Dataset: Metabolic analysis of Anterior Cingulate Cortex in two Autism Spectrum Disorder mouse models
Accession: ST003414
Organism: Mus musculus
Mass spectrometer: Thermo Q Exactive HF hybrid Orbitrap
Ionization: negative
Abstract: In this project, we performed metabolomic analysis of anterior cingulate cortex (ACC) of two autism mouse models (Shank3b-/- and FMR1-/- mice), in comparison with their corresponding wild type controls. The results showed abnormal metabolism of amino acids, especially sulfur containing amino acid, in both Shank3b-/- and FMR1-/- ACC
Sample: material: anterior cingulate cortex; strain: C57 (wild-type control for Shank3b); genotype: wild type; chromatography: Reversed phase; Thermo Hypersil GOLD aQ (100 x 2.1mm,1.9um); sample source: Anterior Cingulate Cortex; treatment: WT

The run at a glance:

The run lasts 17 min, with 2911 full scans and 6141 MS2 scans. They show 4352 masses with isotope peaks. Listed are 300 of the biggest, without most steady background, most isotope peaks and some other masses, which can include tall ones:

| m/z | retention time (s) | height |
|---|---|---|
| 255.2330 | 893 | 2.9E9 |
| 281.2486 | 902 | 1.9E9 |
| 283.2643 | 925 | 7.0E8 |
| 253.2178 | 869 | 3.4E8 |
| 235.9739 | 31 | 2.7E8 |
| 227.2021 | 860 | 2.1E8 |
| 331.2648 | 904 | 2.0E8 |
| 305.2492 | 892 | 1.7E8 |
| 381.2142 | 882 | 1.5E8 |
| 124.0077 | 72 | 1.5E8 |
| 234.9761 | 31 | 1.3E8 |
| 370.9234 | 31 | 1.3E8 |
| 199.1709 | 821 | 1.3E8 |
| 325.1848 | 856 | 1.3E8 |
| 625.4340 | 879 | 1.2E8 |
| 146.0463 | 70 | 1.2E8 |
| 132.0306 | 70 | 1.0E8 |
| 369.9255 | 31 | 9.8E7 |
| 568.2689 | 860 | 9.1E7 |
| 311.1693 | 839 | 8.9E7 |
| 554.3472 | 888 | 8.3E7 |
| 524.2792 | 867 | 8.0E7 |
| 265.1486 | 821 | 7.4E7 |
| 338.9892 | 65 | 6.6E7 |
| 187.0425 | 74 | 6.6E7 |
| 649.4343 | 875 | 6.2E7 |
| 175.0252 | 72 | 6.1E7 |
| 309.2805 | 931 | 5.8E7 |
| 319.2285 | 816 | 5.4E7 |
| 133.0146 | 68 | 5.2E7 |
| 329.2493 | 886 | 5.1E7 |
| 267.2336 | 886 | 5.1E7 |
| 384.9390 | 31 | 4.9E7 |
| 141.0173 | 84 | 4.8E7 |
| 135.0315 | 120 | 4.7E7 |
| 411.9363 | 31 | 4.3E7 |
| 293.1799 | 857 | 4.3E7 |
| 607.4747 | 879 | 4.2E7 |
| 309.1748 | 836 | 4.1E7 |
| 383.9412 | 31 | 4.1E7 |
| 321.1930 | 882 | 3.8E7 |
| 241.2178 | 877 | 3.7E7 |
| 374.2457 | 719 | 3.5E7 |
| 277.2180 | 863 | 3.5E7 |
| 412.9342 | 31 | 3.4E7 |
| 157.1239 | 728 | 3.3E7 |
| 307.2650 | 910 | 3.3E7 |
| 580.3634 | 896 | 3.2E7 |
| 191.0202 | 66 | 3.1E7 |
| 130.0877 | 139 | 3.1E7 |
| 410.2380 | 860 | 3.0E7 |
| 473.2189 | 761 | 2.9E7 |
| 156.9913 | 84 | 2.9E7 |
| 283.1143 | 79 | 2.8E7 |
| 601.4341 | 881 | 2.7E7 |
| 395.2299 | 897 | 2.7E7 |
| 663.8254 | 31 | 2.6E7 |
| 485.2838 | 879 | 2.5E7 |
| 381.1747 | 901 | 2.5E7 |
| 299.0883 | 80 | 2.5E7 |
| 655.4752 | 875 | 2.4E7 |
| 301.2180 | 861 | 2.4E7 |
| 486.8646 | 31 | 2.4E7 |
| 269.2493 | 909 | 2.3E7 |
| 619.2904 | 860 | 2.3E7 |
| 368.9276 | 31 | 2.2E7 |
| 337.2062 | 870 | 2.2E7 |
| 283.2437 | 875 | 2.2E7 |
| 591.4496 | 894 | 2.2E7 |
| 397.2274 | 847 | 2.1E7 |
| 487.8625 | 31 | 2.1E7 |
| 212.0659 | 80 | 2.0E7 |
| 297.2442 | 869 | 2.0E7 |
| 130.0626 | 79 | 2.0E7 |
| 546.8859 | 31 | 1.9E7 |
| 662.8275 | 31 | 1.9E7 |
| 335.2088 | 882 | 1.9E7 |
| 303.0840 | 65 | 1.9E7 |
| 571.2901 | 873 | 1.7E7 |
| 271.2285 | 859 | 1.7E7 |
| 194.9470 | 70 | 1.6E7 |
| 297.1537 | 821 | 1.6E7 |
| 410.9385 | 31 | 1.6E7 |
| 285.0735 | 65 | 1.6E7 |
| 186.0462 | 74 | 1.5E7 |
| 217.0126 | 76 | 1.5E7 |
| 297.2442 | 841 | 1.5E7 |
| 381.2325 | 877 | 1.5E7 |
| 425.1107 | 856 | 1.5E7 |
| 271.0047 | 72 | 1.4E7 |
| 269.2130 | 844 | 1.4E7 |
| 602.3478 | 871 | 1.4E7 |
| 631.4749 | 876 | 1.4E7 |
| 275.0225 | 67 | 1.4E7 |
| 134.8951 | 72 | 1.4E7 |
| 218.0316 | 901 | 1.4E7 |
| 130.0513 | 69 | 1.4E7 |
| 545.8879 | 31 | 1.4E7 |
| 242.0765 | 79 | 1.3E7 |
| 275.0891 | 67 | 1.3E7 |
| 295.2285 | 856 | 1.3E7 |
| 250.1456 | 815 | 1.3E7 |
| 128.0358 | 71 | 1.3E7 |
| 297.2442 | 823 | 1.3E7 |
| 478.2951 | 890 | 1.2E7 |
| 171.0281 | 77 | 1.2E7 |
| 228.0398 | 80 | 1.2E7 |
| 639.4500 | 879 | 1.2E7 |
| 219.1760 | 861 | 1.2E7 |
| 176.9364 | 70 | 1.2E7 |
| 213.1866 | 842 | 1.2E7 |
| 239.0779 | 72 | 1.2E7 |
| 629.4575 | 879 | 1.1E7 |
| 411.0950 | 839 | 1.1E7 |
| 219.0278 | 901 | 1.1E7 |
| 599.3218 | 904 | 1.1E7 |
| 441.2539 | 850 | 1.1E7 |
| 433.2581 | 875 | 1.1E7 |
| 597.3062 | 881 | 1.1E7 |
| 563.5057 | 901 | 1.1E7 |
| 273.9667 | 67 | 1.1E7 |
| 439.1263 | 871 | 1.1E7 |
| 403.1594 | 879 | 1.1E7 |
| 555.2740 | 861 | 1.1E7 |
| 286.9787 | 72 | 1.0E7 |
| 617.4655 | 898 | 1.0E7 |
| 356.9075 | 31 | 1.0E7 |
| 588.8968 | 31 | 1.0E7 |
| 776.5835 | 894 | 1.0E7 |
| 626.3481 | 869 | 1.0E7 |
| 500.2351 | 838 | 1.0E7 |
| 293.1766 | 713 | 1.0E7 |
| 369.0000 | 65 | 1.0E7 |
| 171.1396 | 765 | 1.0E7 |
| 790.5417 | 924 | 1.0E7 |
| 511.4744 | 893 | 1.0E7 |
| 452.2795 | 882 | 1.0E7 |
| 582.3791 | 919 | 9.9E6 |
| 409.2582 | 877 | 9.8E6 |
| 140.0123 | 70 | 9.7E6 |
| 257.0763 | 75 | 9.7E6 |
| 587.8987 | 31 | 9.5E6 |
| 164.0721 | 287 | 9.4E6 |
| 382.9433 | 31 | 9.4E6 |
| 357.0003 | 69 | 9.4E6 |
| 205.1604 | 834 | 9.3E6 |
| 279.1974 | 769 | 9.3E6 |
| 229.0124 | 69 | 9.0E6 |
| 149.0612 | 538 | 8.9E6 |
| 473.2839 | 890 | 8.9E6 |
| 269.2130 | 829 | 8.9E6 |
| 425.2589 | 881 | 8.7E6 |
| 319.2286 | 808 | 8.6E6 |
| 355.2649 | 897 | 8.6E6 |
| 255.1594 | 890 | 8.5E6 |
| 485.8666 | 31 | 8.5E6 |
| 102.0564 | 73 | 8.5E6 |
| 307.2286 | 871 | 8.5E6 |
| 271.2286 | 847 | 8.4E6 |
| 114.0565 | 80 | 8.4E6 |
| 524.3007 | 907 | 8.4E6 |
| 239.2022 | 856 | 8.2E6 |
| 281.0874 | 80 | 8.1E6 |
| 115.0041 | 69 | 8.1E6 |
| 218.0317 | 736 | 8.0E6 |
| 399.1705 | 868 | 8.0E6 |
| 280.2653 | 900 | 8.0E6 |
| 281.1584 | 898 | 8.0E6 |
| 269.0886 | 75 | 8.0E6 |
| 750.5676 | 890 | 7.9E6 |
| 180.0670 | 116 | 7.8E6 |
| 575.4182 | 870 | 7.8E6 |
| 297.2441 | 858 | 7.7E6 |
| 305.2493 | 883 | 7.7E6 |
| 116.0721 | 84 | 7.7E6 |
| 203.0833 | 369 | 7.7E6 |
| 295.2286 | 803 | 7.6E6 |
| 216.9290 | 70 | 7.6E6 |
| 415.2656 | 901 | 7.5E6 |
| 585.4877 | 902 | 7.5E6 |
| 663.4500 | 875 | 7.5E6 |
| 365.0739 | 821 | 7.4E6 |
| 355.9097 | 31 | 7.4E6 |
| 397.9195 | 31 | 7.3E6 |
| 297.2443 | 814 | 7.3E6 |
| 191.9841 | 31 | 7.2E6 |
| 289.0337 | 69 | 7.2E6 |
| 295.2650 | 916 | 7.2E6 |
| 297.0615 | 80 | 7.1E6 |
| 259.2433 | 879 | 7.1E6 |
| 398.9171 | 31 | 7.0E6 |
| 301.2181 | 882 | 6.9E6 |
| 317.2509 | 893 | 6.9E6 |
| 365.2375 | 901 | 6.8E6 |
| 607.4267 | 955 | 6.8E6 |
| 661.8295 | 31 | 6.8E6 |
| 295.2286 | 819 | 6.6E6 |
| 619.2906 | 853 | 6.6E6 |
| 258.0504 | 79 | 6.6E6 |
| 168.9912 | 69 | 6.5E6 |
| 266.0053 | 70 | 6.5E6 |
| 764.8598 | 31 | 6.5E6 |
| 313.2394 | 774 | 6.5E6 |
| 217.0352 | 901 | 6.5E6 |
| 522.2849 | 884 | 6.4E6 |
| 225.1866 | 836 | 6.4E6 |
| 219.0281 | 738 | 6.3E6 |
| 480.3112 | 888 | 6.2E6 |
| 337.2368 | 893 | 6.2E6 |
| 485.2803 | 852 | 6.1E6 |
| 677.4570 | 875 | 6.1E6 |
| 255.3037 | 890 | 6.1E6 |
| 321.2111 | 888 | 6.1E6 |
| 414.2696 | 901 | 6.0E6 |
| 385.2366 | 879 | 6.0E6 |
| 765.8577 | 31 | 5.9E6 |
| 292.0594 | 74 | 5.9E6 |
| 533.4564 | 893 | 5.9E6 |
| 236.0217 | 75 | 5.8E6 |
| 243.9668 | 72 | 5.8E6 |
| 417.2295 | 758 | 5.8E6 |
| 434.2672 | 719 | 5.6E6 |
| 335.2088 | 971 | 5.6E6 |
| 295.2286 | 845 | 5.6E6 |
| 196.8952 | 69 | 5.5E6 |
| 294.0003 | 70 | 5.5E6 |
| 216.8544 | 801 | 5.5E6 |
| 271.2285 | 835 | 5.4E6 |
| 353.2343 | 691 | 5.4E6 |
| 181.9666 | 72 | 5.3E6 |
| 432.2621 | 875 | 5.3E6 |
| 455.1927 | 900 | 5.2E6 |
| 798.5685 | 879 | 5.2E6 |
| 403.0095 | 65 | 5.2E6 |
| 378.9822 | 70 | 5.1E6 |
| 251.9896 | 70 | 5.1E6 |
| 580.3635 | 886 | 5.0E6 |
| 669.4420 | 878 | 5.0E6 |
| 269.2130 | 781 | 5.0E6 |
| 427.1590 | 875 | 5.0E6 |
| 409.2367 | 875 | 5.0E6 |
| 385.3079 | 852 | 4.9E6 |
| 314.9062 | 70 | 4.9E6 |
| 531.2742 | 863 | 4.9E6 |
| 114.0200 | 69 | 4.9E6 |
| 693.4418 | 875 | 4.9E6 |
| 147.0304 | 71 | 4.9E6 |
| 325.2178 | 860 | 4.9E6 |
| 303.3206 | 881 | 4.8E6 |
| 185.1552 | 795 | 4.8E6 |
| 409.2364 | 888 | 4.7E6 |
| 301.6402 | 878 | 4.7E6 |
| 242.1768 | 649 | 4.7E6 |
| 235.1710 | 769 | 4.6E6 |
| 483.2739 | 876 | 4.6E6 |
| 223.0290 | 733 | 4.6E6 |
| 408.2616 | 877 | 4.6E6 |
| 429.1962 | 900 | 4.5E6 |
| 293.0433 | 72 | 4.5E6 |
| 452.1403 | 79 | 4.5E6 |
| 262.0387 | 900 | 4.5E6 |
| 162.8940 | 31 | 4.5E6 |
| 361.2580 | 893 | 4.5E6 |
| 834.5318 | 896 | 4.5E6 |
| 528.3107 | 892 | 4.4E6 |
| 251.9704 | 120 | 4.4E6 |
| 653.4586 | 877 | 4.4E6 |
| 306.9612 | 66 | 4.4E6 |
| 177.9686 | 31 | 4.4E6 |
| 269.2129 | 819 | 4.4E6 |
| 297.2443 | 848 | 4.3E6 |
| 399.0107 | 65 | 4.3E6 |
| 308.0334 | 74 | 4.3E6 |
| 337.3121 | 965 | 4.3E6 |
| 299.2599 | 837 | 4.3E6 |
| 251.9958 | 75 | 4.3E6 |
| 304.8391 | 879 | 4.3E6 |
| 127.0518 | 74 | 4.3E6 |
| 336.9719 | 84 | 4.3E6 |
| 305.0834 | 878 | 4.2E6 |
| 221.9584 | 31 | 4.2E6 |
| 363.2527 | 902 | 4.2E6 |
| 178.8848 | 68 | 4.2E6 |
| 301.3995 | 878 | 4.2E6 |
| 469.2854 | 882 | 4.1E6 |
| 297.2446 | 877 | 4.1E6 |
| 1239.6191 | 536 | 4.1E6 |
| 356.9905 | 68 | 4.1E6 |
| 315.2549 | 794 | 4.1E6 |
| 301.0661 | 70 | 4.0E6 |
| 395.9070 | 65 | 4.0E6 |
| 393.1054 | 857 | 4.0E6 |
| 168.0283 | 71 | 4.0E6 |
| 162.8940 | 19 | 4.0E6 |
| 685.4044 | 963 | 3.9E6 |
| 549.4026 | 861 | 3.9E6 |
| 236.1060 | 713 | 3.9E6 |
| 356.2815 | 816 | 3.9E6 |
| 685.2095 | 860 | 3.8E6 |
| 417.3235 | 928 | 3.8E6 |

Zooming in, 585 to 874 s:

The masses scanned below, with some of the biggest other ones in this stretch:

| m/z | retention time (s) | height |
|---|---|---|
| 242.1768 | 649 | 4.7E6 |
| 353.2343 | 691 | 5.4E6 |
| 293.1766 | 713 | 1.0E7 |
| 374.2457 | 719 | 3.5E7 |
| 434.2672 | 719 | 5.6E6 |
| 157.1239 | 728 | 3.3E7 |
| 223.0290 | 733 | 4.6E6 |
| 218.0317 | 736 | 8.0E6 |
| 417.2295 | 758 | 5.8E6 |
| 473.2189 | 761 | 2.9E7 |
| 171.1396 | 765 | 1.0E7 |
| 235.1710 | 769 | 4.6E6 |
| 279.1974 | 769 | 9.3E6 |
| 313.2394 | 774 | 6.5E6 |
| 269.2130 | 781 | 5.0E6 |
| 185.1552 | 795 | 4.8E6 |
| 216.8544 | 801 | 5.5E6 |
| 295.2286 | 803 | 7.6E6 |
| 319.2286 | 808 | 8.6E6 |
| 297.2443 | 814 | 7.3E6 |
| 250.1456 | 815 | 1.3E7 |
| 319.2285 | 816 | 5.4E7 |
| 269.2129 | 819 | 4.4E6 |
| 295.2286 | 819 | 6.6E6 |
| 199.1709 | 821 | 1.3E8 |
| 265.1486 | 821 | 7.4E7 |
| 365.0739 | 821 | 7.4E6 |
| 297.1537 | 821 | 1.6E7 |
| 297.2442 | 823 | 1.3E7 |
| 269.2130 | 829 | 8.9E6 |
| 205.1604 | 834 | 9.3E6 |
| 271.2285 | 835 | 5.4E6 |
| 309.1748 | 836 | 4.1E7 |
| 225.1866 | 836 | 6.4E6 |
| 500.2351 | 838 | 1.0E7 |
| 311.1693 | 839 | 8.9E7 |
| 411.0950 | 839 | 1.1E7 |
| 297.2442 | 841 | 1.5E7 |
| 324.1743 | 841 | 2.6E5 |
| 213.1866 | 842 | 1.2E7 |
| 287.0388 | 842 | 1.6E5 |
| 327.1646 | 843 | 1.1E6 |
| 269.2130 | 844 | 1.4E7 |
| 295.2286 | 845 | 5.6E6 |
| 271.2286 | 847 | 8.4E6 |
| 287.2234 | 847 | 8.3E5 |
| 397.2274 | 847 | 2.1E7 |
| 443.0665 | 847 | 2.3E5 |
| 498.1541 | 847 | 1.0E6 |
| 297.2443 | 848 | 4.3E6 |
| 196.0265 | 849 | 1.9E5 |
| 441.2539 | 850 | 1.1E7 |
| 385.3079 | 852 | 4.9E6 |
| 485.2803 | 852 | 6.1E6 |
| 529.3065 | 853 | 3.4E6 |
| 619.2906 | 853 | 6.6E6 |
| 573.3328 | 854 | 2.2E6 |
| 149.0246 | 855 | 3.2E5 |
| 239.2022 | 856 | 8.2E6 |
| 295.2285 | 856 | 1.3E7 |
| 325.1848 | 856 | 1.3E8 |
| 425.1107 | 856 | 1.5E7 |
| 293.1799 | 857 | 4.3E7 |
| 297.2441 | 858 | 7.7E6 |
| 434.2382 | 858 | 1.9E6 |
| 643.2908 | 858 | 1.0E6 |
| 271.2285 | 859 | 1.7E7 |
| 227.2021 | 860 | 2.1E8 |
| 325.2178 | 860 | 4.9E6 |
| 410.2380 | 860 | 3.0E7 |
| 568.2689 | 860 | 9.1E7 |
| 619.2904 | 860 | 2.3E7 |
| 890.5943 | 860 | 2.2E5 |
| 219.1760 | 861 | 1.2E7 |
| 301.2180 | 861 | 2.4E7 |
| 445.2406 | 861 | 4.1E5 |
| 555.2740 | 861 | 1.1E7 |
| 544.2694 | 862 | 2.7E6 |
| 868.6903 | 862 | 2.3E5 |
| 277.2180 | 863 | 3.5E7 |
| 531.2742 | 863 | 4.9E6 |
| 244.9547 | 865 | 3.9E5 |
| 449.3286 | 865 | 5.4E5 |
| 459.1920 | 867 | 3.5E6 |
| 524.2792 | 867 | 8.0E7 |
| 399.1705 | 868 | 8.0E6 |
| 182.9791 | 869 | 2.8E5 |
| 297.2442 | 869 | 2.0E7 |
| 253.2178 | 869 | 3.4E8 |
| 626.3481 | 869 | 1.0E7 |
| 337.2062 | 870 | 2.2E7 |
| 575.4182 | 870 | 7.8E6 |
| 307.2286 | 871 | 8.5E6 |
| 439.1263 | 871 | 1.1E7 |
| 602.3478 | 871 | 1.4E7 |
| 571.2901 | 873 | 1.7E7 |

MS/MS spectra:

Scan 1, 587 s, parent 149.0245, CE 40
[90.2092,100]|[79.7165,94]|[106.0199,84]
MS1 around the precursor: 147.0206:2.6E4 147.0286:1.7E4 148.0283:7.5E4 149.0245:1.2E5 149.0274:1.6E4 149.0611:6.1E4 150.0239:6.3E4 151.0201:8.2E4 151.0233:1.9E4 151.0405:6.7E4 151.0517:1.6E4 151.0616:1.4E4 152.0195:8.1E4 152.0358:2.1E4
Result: Ion formula probably C8H5O3-. This scan alone may not settle the call. Some main peaks are unassigned, so the spectrum may be mixed.

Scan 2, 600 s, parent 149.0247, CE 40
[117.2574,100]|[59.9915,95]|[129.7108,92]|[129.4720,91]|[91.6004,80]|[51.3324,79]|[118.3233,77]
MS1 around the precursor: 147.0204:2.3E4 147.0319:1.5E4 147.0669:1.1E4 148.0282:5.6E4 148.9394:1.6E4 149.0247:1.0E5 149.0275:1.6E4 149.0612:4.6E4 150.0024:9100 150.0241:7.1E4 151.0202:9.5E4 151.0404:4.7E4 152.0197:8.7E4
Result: Ion formula probably C8H5O3-. This scan alone may not settle the call. Some main peaks are unassigned, so the spectrum may be mixed.

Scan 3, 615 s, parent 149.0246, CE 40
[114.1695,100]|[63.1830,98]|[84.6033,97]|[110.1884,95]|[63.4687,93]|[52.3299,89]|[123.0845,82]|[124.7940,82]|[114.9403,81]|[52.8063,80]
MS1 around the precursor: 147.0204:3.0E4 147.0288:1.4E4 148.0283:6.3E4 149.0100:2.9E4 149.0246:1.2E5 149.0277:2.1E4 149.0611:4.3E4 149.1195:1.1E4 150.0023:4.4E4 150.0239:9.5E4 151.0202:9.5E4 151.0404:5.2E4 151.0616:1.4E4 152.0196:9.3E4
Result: Ion formula probably C8H5O3-. This scan alone may not settle the call. Some main peaks are unassigned, so the spectrum may be mixed.

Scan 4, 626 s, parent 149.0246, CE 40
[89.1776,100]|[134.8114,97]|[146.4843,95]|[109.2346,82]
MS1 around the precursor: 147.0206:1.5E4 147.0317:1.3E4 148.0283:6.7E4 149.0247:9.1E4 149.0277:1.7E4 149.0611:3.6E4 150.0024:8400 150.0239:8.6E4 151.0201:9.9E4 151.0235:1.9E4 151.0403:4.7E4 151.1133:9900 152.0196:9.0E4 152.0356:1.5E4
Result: Ion formula probably C8H5O3-. This scan alone may not settle the call. Some main peaks are unassigned, so the spectrum may be mixed.

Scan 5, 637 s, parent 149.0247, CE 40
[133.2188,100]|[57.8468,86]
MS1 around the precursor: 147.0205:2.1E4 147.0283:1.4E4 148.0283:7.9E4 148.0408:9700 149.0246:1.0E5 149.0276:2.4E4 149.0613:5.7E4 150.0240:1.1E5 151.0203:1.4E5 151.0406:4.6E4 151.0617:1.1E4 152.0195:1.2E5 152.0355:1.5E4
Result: Ion formula probably C8H5O3-. This scan alone may not settle the call. Some main peaks are unassigned, so the spectrum may be mixed.

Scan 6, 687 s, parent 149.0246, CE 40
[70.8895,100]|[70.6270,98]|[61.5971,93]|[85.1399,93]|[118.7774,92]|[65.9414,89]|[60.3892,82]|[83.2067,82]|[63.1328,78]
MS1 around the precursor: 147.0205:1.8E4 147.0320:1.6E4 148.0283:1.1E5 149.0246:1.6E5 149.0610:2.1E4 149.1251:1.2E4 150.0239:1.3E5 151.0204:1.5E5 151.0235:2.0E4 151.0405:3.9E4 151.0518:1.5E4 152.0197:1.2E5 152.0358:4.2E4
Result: Ion formula probably C8H5O3-. This scan alone may not settle the call. Some main peaks are unassigned, so the spectrum may be mixed.

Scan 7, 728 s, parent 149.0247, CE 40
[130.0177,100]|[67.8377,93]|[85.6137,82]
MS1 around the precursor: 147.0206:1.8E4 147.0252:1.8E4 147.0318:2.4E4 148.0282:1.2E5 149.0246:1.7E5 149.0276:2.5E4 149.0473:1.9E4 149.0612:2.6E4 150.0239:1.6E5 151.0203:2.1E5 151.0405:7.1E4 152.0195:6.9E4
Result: Ion formula probably C8H5O3-. This scan alone may not settle the call. Some main peaks are unassigned, so the spectrum may be mixed.

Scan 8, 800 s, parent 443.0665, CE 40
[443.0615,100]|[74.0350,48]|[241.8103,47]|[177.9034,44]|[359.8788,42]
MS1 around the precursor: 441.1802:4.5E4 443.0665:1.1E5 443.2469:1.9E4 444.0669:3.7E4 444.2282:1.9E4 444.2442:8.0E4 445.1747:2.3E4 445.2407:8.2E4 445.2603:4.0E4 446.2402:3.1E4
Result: Likely inorganic or metal-containing ion.

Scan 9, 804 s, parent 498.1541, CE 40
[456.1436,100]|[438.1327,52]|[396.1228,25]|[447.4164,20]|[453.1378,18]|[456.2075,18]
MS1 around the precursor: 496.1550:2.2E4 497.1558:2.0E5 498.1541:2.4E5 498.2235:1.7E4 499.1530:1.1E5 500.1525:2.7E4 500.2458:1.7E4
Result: Mass differences fit C2H2O to 456.1436, C2H4O2 to 438.1327.

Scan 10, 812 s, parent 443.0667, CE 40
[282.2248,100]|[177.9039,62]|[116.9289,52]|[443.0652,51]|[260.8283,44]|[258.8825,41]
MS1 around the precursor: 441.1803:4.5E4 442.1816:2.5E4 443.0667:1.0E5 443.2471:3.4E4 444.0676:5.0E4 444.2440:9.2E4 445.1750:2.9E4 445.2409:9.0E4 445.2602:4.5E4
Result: Likely inorganic or metal-containing ion.

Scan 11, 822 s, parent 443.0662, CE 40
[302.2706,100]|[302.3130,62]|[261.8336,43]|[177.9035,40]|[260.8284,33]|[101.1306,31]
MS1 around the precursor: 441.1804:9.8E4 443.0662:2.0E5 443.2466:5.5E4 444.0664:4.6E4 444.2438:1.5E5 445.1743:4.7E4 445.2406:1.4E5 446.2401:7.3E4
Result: Likely inorganic or metal-containing ion. This scan alone may not settle the call.

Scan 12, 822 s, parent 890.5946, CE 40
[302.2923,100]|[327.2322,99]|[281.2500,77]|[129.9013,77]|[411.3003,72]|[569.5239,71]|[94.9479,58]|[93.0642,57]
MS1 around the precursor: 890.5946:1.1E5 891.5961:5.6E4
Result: Ion formula C50H85NO10P-; adduct and structure open. Likely class: Glycerophospholipids. This scan alone may not settle the call.

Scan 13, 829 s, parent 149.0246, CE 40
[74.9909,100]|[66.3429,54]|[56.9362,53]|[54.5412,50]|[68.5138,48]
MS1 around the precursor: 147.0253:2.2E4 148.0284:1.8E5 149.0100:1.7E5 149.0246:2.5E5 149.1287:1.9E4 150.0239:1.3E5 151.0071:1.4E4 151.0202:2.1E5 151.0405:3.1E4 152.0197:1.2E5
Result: Ion formula C8H5O3-; adduct and structure open. This scan alone may not settle the call. Some main peaks are unassigned, so the spectrum may be mixed.

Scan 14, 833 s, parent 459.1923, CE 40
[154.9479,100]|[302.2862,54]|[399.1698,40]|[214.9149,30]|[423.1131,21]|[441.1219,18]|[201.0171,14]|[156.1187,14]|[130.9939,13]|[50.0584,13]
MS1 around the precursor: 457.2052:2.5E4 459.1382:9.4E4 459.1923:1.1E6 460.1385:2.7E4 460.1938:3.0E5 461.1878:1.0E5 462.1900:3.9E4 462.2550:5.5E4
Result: Mass differences fit C2H4O2 to 399.1698. Tentative formulas, best first: C22H36ClN2O2S2-, score 0.09.

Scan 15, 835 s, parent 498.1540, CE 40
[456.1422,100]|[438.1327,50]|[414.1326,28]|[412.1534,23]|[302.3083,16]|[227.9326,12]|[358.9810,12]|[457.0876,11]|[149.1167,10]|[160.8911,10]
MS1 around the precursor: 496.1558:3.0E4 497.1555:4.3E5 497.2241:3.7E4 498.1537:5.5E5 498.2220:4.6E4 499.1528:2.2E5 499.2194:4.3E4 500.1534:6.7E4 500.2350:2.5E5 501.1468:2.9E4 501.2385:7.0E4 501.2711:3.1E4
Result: Mass differences fit C2H2O to 456.1422, C2H4O2 to 438.1327, C3H2O3 to 412.1534. Tentative formulas, best first: C24H24N3O9-, score 0.12.

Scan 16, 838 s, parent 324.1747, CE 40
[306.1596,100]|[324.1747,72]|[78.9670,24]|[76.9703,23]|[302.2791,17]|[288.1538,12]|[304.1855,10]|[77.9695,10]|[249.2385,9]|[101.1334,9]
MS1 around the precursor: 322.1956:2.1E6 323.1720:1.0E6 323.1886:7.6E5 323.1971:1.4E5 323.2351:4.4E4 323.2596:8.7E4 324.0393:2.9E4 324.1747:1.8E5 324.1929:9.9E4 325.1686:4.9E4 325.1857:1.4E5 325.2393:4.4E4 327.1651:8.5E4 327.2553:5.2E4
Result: Mass differences fit 2 H2O to 288.1538.

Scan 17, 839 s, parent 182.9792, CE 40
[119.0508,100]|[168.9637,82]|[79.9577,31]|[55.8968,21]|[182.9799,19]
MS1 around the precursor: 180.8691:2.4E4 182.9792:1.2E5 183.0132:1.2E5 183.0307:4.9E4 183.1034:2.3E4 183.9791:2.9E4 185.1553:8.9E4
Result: Likely inorganic or metal-containing ion. The spectrum may be mixed.

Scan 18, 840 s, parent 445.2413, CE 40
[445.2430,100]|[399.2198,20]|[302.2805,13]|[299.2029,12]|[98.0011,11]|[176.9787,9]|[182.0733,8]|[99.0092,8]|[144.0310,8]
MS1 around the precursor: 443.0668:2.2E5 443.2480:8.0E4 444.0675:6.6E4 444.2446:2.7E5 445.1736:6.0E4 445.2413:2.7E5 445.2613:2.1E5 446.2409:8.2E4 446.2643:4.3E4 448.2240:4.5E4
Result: Ion formula probably C20H36F3O7-. This ion alone may not settle the call. The spectrum may be mixed.

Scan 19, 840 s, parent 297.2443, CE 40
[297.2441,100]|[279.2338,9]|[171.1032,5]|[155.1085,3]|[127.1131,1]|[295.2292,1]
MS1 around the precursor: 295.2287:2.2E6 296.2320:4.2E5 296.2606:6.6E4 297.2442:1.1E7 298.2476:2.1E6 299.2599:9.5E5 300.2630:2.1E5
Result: Ion formula C18H33O3-; adduct and structure open.

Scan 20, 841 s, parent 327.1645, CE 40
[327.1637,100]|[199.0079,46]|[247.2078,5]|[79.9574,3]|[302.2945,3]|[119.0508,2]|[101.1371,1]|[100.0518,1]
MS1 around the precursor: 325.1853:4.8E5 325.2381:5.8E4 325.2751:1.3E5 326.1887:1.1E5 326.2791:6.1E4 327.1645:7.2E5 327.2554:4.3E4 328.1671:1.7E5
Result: C17H27O4S-; most likely C17H28O4S as [M-H]-. No structure assigned.

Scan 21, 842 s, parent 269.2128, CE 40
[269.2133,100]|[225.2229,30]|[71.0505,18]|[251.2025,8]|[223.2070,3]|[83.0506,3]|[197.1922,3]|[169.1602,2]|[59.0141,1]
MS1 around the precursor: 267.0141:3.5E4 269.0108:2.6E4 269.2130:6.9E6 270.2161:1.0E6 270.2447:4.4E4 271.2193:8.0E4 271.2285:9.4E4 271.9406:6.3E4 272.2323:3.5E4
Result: Ion formula C16H29O3-; adduct and structure open. Likely class: Fatty Acyls.

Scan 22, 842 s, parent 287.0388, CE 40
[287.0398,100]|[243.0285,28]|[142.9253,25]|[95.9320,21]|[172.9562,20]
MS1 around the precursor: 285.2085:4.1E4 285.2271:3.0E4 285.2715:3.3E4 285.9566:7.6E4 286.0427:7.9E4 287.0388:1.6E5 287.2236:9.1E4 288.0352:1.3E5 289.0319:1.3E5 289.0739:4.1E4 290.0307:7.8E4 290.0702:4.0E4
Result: Likely inorganic or metal-containing ion.

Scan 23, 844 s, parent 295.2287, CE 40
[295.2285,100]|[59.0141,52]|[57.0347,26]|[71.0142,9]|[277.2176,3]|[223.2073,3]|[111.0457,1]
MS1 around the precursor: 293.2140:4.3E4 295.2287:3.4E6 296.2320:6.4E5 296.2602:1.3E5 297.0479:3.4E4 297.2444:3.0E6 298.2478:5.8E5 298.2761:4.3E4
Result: Ion formula C18H31O3-; adduct and structure open.

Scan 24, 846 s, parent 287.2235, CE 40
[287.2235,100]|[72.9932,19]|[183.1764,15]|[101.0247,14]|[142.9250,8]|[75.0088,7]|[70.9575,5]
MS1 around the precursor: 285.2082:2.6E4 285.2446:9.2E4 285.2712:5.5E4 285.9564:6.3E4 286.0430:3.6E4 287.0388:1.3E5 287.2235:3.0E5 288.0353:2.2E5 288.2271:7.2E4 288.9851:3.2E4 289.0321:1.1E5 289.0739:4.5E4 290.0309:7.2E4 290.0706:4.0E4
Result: Ion formula C16H31O4-; adduct and structure open.

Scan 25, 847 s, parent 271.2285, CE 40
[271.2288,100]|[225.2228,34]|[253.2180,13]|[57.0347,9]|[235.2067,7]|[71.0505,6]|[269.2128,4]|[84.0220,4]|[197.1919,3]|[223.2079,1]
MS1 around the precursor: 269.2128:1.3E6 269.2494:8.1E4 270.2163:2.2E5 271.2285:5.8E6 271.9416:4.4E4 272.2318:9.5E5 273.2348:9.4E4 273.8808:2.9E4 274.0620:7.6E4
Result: Ion formula C16H31O3-; adduct and structure open. Likely class: Fatty Acyls.

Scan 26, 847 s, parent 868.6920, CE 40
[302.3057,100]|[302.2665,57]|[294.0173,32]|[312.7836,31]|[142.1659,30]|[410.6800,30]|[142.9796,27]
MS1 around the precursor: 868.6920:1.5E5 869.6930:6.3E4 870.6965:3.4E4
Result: Ion formula probably C50H94NO10-. This scan alone may not settle the call. Some main peaks are unassigned, so the spectrum may be mixed.

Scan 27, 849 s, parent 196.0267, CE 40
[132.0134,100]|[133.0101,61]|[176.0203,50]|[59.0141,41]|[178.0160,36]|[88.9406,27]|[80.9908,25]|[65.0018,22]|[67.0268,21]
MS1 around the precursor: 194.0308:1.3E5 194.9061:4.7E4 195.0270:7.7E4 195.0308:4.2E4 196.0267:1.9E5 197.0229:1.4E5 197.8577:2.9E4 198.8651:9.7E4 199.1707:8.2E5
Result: Mass differences fit H2O to 178.0160, HF to 176.0203.

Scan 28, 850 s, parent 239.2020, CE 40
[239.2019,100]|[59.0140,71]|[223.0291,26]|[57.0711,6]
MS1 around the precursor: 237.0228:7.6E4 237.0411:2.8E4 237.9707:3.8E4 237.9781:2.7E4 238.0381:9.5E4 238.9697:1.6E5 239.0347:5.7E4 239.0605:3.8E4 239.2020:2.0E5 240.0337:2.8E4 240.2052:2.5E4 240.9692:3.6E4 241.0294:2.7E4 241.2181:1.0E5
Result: Ion formula C15H27O2-; adduct and structure open.

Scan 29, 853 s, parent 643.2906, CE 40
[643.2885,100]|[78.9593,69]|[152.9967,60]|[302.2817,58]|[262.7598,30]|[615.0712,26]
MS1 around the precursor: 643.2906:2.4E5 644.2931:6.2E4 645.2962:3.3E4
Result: Tentatively the lipid LPI 22:6 (C31H49O12P, [M-H]-). This scan alone may not settle the call.

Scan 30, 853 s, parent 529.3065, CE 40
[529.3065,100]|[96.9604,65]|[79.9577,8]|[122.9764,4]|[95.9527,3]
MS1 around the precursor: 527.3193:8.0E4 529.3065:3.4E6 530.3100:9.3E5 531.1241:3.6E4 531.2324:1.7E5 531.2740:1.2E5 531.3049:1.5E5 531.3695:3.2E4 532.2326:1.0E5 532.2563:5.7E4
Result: C24H49O10S-; most likely C24H50O10S as [M-H]-. No structure assigned.
Structure candidates for C24H50O10S [M-H]-, most likely first:
  CCCCCCCCCCCCOCCOCCOCCOCCOCCOCCOS(=O)(=O)O, p=0.48
  none of these, p=0.52

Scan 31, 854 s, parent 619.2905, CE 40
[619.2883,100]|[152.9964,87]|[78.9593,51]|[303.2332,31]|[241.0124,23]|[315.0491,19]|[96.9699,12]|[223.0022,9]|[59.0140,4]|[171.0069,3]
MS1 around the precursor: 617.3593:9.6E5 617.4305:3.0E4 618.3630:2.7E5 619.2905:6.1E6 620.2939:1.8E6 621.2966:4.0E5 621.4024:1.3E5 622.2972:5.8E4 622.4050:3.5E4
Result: Lipid: LPI 20:4 (C29H49O12P, [M-H]-). Double-bond position and branching are not determined.

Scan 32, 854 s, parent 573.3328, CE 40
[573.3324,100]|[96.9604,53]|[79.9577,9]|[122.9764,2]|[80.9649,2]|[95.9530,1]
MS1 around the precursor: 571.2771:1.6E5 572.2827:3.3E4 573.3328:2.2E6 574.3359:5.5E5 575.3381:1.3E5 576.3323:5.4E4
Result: Ion formula probably C26H53O11S-. Likely class: Organic sulfuric acids and derivatives.

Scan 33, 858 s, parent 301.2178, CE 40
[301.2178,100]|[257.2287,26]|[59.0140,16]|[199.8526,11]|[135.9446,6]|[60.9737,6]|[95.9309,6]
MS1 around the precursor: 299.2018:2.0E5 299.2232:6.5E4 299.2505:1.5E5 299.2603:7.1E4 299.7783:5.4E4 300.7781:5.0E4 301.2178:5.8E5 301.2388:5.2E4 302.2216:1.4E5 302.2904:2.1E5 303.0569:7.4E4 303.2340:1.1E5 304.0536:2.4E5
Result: Mass differences fit CO2 to 257.2287. Tentatively the lipid FA 20:5 (C20H30O2, [M-H]-).

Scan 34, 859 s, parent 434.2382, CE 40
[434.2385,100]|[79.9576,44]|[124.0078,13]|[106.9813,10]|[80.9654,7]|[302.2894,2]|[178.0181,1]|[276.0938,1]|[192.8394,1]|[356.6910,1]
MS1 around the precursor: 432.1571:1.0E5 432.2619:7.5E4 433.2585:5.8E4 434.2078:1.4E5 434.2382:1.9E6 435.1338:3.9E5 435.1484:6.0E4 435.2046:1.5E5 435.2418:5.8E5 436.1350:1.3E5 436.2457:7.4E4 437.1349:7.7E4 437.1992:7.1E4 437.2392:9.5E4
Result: Tentatively the lipid FA 22:6 amide of taurine (C24H37NO4S, [M-H]-).

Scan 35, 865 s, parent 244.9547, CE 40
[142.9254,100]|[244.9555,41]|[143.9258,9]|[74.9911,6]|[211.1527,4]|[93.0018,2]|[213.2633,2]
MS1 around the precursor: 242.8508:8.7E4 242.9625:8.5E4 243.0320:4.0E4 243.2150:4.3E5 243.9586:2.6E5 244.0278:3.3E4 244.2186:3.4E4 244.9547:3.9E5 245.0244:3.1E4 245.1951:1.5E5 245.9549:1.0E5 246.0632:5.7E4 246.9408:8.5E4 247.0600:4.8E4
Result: Likely inorganic or metal-containing ion. This scan alone may not settle the call.

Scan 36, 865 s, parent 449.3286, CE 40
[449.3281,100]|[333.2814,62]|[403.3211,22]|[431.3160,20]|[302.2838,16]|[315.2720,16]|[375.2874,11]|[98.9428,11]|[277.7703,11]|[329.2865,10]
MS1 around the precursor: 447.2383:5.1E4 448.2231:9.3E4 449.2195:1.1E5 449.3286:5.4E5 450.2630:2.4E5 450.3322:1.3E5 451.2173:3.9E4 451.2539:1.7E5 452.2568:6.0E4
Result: Ion formula C27H45O5-; adduct and structure open.

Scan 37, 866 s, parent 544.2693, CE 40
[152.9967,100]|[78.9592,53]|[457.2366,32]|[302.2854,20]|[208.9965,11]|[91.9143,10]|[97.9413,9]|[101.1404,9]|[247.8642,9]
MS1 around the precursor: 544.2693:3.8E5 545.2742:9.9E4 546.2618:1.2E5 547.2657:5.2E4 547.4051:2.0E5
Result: Lipid LPS 20:4 (C26H44NO9P, [M-H]-); chains and positions are not fixed.

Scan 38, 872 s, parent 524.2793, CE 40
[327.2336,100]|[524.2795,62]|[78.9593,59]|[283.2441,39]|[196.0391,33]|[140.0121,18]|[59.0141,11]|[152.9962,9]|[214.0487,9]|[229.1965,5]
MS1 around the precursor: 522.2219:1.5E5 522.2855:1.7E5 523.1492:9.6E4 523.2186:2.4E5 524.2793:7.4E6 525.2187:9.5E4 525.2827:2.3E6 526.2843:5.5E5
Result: [M-H]- of LPE 22:6, C27H44NO7P (rule-based lipid annotation). Double-bond position and branching are not determined.

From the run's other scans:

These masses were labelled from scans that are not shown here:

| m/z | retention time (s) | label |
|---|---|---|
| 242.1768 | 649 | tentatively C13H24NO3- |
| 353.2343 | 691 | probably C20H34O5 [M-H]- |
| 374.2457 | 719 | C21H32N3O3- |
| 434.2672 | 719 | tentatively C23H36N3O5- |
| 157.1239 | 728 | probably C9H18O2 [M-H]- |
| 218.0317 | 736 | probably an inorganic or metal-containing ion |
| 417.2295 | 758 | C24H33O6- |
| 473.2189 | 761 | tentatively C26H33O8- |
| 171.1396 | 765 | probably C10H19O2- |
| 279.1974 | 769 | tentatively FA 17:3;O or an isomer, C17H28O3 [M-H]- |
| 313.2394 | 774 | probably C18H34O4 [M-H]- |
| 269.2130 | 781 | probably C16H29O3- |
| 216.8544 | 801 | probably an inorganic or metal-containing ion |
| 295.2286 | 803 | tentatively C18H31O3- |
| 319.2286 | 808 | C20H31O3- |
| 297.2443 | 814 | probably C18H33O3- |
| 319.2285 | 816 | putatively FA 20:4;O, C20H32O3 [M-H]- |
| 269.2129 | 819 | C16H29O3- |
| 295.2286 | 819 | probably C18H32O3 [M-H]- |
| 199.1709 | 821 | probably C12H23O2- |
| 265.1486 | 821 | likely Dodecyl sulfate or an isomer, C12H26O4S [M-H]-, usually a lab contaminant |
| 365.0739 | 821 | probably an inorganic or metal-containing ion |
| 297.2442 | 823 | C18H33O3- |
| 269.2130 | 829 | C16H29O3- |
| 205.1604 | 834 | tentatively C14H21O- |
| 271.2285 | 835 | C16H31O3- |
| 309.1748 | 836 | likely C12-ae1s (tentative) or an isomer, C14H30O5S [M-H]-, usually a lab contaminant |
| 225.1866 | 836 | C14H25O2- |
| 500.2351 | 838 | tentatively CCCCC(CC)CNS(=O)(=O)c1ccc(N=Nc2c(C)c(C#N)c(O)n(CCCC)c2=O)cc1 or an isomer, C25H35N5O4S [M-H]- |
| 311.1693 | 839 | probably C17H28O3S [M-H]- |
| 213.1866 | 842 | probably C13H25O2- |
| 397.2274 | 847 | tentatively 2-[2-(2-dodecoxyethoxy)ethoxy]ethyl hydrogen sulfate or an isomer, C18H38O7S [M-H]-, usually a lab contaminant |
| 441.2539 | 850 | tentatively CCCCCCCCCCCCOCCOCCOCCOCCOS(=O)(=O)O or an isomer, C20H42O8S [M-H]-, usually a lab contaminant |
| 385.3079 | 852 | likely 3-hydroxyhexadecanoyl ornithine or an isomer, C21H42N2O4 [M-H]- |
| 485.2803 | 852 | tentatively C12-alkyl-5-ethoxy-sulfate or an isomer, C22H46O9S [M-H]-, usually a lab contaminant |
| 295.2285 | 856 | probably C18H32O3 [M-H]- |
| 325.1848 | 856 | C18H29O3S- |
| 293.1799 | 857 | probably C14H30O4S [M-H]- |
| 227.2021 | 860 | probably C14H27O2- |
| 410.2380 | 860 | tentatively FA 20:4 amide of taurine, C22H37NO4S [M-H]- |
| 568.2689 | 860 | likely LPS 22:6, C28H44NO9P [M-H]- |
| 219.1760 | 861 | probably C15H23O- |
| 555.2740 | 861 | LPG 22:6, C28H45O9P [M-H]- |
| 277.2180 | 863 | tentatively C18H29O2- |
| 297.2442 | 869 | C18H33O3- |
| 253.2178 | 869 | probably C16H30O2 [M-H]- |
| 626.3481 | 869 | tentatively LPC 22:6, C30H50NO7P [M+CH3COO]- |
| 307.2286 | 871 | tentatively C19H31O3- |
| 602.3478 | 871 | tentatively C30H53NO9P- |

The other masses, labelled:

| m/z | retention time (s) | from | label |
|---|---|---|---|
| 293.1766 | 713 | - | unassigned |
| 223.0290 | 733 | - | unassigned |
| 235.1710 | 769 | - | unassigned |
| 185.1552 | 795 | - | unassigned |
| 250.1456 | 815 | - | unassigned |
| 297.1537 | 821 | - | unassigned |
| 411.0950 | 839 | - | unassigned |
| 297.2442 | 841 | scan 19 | C18H33O3- |
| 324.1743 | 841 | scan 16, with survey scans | probably an isotope peak of 323.1719 |
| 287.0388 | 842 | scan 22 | probably an inorganic or metal-containing ion |
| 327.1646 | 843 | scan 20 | probably C17H28O4S [M-H]- |
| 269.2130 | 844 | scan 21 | C16H29O3- |
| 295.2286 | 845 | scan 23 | C18H31O3- |
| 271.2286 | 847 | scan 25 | C16H31O3- |
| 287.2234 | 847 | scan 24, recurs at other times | C16H31O4- (perhaps background, or a peak's tail) |
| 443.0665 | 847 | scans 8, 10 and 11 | probably an inorganic or metal-containing ion |
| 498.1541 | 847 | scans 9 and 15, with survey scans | probably an isotope peak of 497.1542 |
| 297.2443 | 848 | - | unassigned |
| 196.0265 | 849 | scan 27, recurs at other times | unassigned (perhaps background, or a peak's tail) |
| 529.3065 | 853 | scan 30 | probably C24H50O10S [M-H]- |
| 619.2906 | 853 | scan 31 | LPI 20:4, C29H49O12P [M-H]- |
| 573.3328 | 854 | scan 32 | tentatively C26H53O11S- |
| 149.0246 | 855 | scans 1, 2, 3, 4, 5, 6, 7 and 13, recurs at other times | tentatively C8H5O3- (the spectrum may be mixed) (perhaps background, or a peak's tail) |
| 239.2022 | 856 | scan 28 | C15H27O2- |
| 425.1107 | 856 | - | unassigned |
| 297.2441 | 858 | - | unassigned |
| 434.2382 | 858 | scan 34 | tentatively FA 22:6 amide of taurine, C24H37NO4S [M-H]- |
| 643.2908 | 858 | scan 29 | tentatively LPI 22:6, C31H49O12P [M-H]- |
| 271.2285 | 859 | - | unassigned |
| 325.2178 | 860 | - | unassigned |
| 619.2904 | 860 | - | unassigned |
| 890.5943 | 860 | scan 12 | probably C50H85NO10P- |
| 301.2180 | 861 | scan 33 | tentatively FA 20:5, C20H30O2 [M-H]- |
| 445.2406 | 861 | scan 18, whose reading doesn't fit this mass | unassigned |
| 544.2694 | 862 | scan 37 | LPS 20:4, C26H44NO9P [M-H]- |
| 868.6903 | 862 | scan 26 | tentatively C50H94NO10- (the spectrum may be mixed) |
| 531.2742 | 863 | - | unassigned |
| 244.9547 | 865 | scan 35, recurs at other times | probably an inorganic or metal-containing ion (perhaps background, or a peak's tail) |
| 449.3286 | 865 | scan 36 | probably C27H45O5- |
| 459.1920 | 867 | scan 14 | unassigned |
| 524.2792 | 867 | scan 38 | LPE 22:6, C27H44NO7P [M-H]- |
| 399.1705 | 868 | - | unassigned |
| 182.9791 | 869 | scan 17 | probably an inorganic or metal-containing ion |
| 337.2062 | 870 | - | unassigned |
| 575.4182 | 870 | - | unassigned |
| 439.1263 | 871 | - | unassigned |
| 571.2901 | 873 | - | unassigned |